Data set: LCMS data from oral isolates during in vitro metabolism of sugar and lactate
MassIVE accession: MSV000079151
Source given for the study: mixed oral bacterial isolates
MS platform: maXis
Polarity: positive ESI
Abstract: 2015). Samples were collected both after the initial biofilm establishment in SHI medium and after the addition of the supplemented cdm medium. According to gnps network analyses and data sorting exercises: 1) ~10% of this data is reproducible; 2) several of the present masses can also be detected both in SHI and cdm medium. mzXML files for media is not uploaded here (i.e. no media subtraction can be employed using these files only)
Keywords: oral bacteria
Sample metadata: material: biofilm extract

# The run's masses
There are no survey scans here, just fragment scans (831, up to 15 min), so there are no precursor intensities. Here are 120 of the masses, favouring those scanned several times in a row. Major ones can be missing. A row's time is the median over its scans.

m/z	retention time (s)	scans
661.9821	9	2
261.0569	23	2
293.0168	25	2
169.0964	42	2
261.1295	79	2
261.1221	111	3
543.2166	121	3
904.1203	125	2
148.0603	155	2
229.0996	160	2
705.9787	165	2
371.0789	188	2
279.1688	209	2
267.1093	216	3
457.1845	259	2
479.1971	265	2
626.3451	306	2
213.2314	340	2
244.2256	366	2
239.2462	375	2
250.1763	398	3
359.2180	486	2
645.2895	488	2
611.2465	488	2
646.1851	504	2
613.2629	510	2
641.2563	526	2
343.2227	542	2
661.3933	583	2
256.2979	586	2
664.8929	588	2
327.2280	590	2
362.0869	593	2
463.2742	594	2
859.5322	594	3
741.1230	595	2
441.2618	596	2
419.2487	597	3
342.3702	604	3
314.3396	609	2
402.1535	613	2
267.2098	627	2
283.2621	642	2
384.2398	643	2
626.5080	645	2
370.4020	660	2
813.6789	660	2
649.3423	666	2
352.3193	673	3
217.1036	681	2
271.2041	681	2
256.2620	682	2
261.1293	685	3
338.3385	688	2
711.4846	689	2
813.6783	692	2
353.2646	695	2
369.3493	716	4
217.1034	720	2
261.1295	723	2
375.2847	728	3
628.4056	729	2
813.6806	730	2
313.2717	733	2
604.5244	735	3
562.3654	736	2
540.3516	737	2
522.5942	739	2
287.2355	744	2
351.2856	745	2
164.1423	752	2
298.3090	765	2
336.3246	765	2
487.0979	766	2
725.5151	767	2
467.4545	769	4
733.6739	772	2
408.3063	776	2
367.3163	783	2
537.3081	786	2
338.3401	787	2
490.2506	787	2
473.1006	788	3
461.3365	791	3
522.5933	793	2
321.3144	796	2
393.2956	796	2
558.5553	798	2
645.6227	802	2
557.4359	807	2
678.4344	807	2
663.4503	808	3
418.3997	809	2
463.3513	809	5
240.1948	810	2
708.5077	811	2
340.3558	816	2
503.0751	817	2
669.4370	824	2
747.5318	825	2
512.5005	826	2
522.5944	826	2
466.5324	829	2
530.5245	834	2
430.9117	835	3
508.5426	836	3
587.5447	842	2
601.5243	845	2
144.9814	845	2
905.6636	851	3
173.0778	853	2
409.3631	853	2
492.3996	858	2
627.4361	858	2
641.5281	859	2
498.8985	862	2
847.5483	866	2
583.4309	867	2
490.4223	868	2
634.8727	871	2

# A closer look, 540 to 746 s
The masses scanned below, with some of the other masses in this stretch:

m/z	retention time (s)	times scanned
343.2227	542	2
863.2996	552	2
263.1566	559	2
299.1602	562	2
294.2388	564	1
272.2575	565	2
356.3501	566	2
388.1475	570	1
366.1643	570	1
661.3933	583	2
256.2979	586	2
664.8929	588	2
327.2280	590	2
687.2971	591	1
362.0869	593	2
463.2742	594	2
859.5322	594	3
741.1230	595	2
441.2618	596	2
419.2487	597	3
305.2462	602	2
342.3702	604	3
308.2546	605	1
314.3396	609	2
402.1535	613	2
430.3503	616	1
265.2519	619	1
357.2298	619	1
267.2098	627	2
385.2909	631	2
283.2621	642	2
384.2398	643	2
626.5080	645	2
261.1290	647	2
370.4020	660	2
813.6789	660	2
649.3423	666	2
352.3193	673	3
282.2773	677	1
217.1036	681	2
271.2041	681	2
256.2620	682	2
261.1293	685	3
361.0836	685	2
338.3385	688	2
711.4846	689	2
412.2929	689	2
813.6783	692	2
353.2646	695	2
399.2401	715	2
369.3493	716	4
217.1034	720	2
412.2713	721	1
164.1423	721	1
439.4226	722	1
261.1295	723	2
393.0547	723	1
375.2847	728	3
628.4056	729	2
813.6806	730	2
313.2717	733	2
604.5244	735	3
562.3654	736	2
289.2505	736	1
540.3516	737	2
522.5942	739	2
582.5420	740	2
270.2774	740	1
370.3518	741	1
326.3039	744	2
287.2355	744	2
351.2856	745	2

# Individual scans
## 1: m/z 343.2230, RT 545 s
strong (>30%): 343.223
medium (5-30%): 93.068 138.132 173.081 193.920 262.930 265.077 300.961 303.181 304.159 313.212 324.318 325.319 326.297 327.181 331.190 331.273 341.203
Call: Tentative composition C20H32NaO3+. A better scan would help confirm this.

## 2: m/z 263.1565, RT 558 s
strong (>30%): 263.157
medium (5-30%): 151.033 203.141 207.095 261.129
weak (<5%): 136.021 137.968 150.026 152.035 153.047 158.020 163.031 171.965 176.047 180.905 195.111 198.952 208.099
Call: Ion C15H23N2S+, likely [M+H]+ of C15H22N2S; structure open. (p = 0.79). Likely class: Benzothiazoles. A better scan would help confirm this.
Possible structures for C15H22N2S [M+H]+ (probability):
N,N-dibutyl-1,3-benzothiazol-2-amine, CCCCN(CCCC)c1nc2ccccc2s1 37%
N,N-bis(2-methylpropyl)-1,3-benzothiazol-2-amine, CC(C)CN(CC(C)C)c1nc2ccccc2s1 3%
not listed 60%
Fragment ions:
136.021 C7H6NS+
151.033 C7H7N2S+
153.047 C7H9N2S+
163.031 C8H7N2S+
207.095 C11H15N2S+ (C4H8 lost)
263.157 C15H23N2S+ (precursor)

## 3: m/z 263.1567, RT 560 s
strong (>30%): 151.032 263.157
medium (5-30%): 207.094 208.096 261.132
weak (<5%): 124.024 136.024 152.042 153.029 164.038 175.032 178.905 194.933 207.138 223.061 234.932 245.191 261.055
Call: Tentative composition C15H23N2S+. A better scan would help confirm this.

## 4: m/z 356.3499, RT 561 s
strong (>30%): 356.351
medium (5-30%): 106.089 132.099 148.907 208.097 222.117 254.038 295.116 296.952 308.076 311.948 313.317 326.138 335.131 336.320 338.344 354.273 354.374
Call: Tentative composition C22H46NO2+. A better scan would help confirm this.

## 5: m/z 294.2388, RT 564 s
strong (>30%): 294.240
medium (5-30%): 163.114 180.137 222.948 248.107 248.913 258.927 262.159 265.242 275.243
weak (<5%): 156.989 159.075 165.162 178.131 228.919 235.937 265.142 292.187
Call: Tentative composition C16H33NNaO2+. This ion alone may not settle the call.

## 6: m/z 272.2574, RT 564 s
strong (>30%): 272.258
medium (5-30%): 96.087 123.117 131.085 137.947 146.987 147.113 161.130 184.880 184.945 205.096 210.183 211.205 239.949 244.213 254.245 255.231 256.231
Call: Tentative composition C16H34NO2+.

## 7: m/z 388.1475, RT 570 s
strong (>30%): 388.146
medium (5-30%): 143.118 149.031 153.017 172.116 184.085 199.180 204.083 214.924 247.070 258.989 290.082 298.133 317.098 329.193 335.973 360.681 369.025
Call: The ion is C18H27N3NaOS2+. This ion alone may not settle the call.

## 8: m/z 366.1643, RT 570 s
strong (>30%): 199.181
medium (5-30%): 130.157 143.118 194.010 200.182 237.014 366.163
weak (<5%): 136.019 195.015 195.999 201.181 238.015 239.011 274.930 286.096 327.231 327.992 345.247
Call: Ion C18H28N3OS2+, likely [M+H]+ of C18H27N3OS2; structure open. (p = 0.94). Likely class: Benzothiazoles.
Fragment ions:
130.157 C8H20N+
143.118 C7H15N2O+
194.010 C9H8NS2+
199.181 C11H23N2O+
237.014 C10H9N2OS2+
366.163 C18H28N3OS2+ (precursor)

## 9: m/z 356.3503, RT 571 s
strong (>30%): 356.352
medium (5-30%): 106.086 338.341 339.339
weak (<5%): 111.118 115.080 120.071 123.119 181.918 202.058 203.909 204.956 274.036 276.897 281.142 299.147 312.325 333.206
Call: Tentative composition C22H46NO2+. A better scan would help confirm this.

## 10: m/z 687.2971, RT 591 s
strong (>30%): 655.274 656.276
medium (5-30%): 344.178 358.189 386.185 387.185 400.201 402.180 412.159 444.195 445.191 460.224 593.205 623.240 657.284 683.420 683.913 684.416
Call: Precursor loses CH2O to 657.284.

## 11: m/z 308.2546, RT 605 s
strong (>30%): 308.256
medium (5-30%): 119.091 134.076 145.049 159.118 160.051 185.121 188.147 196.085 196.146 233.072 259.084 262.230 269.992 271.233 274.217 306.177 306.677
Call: Tentative composition C17H35NNaO2+. This ion alone may not settle the call.

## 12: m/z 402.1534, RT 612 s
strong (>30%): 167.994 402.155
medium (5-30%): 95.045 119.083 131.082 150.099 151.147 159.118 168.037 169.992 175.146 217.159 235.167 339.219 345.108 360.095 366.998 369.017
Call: Candidate ion formulas, none certain: C16H24N3O9+, score 0.10.

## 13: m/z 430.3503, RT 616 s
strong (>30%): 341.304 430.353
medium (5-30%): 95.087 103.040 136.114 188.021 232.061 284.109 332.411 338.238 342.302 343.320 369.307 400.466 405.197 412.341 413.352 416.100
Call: Candidate ion formulas, none certain: C24H48NO5+, score 0.54. The first would be C24H47NO5 as [M+H]+. If C24H48NO5+: assigned ions: 412.341 C24H46NO4+, 343.320 C21H43O3+, 342.302 C20H40NO3+, 341.304 C21H41O3+, 136.114 C9H14N+, 103.040 C4H7O3+, 95.087 C7H11+.

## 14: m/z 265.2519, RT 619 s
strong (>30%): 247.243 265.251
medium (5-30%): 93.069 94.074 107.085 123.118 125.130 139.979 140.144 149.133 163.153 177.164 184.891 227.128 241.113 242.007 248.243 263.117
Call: The ion is C18H33O+. A better scan would help confirm this.

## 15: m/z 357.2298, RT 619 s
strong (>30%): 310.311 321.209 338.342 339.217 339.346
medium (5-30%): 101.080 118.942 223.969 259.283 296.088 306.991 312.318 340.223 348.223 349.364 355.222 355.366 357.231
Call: Precursor loses H2O to 339.217, 2 H2O to 321.209.

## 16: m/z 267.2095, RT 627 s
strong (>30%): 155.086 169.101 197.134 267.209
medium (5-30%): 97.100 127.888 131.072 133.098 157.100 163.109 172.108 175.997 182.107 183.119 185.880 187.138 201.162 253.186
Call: Tentative composition C20H27+. A better scan would help confirm this. Much of the strong signal is not assigned to this ion.

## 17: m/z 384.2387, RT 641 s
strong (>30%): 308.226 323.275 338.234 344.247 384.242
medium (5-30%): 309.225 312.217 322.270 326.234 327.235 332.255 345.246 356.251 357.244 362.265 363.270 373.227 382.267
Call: Precursor loses CH2O2 to 338.234.

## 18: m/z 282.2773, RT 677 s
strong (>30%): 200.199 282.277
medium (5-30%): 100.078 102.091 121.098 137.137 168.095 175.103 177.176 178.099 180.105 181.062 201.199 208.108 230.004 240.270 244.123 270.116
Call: Tentative composition C18H36NO+. A better scan would help confirm this.

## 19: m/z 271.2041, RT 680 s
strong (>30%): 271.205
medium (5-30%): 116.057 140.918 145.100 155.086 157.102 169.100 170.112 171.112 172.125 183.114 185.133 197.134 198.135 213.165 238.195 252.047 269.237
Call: Tentative composition C19H27O+. A better scan would help confirm this.

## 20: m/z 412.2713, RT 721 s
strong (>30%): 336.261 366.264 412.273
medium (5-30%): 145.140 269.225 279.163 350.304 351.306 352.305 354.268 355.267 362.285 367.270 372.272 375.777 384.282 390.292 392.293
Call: Precursor loses CH2O2 to 366.264.

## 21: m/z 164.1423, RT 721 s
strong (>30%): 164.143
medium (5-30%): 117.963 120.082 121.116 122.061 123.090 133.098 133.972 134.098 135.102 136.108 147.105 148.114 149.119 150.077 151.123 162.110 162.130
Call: Tentative composition C11H18N+. A better scan would help confirm this.

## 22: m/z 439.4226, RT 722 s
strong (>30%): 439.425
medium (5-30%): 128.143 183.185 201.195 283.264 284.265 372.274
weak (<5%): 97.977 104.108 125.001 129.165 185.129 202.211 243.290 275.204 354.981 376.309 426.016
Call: By mass alone: 129.165 C9H21+, 128.143 C8H18N+, 104.108 C5H14NO+.

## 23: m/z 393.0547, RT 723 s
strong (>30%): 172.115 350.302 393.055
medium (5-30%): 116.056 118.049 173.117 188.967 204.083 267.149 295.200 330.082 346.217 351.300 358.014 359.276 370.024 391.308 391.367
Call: Precursor loses H2O + NH3 to 358.014. By mass alone: 118.049 C4H8NO3+.

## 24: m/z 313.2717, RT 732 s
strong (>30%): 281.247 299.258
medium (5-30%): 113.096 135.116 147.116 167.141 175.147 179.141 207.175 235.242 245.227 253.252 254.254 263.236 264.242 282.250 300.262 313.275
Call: Ion C19H37O3+, likely [M+H]+ of C19H36O3; structure open. (p = 0.91). Likely class: Fatty Acyls.
Possible structures for C19H36O3 [M+H]+ (probability):
Methyl 10-oxooctadecanoate, CCCCCCCCC(=O)CCCCCCCCC(=O)OC 44%
not listed 56%
Fragment ions:
113.096 C7H13O+
135.116 C10H15+
147.116 C11H15+
167.141 C11H19O+
235.242 C17H31+ (C2H6O3 lost)
245.227 C18H29+
253.252 C17H33O+ (C2H4O2 lost)
263.236 C18H31O+
281.247 C18H33O2+ (CH4O lost)
299.258 C18H35O3+ (CH2 lost)
313.275 C19H37O3+ (precursor)

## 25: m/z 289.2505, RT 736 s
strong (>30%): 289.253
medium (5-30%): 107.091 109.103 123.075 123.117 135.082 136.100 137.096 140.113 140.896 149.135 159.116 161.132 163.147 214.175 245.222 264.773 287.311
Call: The ion is C20H33O+. A better scan would help confirm this.

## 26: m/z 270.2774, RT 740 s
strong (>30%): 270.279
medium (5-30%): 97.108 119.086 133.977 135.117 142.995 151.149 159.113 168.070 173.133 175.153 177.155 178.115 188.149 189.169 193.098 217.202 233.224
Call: No confident match or formula.

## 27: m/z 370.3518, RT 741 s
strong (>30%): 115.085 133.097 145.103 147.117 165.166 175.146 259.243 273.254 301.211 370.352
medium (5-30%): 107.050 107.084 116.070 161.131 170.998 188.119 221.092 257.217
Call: By mass alone: 116.070 C5H10NO2+, 115.085 C5H11N2O+.

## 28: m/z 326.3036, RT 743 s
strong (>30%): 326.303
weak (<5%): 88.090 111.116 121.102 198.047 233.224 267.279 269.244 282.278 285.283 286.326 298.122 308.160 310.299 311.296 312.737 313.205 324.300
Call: Tentative composition C20H40NO2+. A better scan would help confirm this.

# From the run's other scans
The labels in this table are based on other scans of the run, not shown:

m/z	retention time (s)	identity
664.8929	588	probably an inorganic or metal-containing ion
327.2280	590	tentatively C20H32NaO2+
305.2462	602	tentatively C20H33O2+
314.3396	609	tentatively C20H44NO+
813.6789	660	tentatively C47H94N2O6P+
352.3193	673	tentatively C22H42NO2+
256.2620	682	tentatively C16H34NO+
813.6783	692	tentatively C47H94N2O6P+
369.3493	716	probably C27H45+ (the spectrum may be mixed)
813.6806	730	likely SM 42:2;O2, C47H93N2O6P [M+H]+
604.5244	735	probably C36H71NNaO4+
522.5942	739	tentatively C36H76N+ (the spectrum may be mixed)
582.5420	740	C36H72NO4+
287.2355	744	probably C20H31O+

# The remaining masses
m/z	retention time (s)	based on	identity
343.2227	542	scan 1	tentatively C20H32NaO3+
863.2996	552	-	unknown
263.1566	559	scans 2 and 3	probably C15H22N2S [M+H]+
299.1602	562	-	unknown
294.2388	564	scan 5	tentatively C16H33NNaO2+
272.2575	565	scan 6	tentatively C16H34NO2+
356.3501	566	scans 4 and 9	tentatively C22H46NO2+
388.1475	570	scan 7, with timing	probably [M+Na]+ of the molecule that gives 366.1643 (C18H27N3OS2)
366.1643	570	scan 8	probably C18H27N3OS2 [M+H]+
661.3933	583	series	likely a PEG-type polymer or detergent, one of a series 44.026 Da apart in neutral mass
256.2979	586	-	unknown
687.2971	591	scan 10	unknown
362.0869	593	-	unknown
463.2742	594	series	likely a PEG-type polymer or detergent, one of a series 44.026 Da apart in neutral mass
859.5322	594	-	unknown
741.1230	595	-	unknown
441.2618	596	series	likely a PEG-type polymer or detergent, one of a series 44.026 Da apart in neutral mass
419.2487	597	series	likely a PEG-type polymer or detergent, one of a series 44.026 Da apart in neutral mass
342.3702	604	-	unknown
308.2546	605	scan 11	tentatively C17H35NNaO2+
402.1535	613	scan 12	unknown
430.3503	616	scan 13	unknown
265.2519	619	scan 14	probably C18H33O+
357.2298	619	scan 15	unknown
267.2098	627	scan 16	tentatively C20H27+ (the spectrum may be mixed)
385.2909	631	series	likely a PEG-type polymer or detergent, one of a series 44.026 Da apart in neutral mass
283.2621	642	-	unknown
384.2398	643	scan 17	unknown
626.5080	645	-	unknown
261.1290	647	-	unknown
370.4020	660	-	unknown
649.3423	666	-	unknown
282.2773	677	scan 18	tentatively C18H36NO+
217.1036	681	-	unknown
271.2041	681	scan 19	tentatively C19H27O+
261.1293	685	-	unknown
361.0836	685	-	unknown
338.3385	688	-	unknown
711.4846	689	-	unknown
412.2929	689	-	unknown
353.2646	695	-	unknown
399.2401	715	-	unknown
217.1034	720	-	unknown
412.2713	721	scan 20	unknown
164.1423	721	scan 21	tentatively C11H18N+
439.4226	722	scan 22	unknown
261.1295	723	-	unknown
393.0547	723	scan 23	unknown
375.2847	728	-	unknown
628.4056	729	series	likely a PEG-type polymer or detergent, one of a series 44.026 Da apart in neutral mass
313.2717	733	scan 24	probably C19H36O3 [M+H]+
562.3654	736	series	likely a PEG-type polymer or detergent, one of a series 44.026 Da apart in neutral mass
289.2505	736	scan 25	probably C20H33O+
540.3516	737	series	likely a PEG-type polymer or detergent, one of a series 44.026 Da apart in neutral mass
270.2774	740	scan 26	unknown
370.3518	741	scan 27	unknown
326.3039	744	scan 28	tentatively C20H40NO2+
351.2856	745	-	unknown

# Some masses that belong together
- At 570 s, 2 masses probably come from one molecule, C18H27N3OS2: 366.1643 [M+H]+ and 388.1475 [M+Na]+.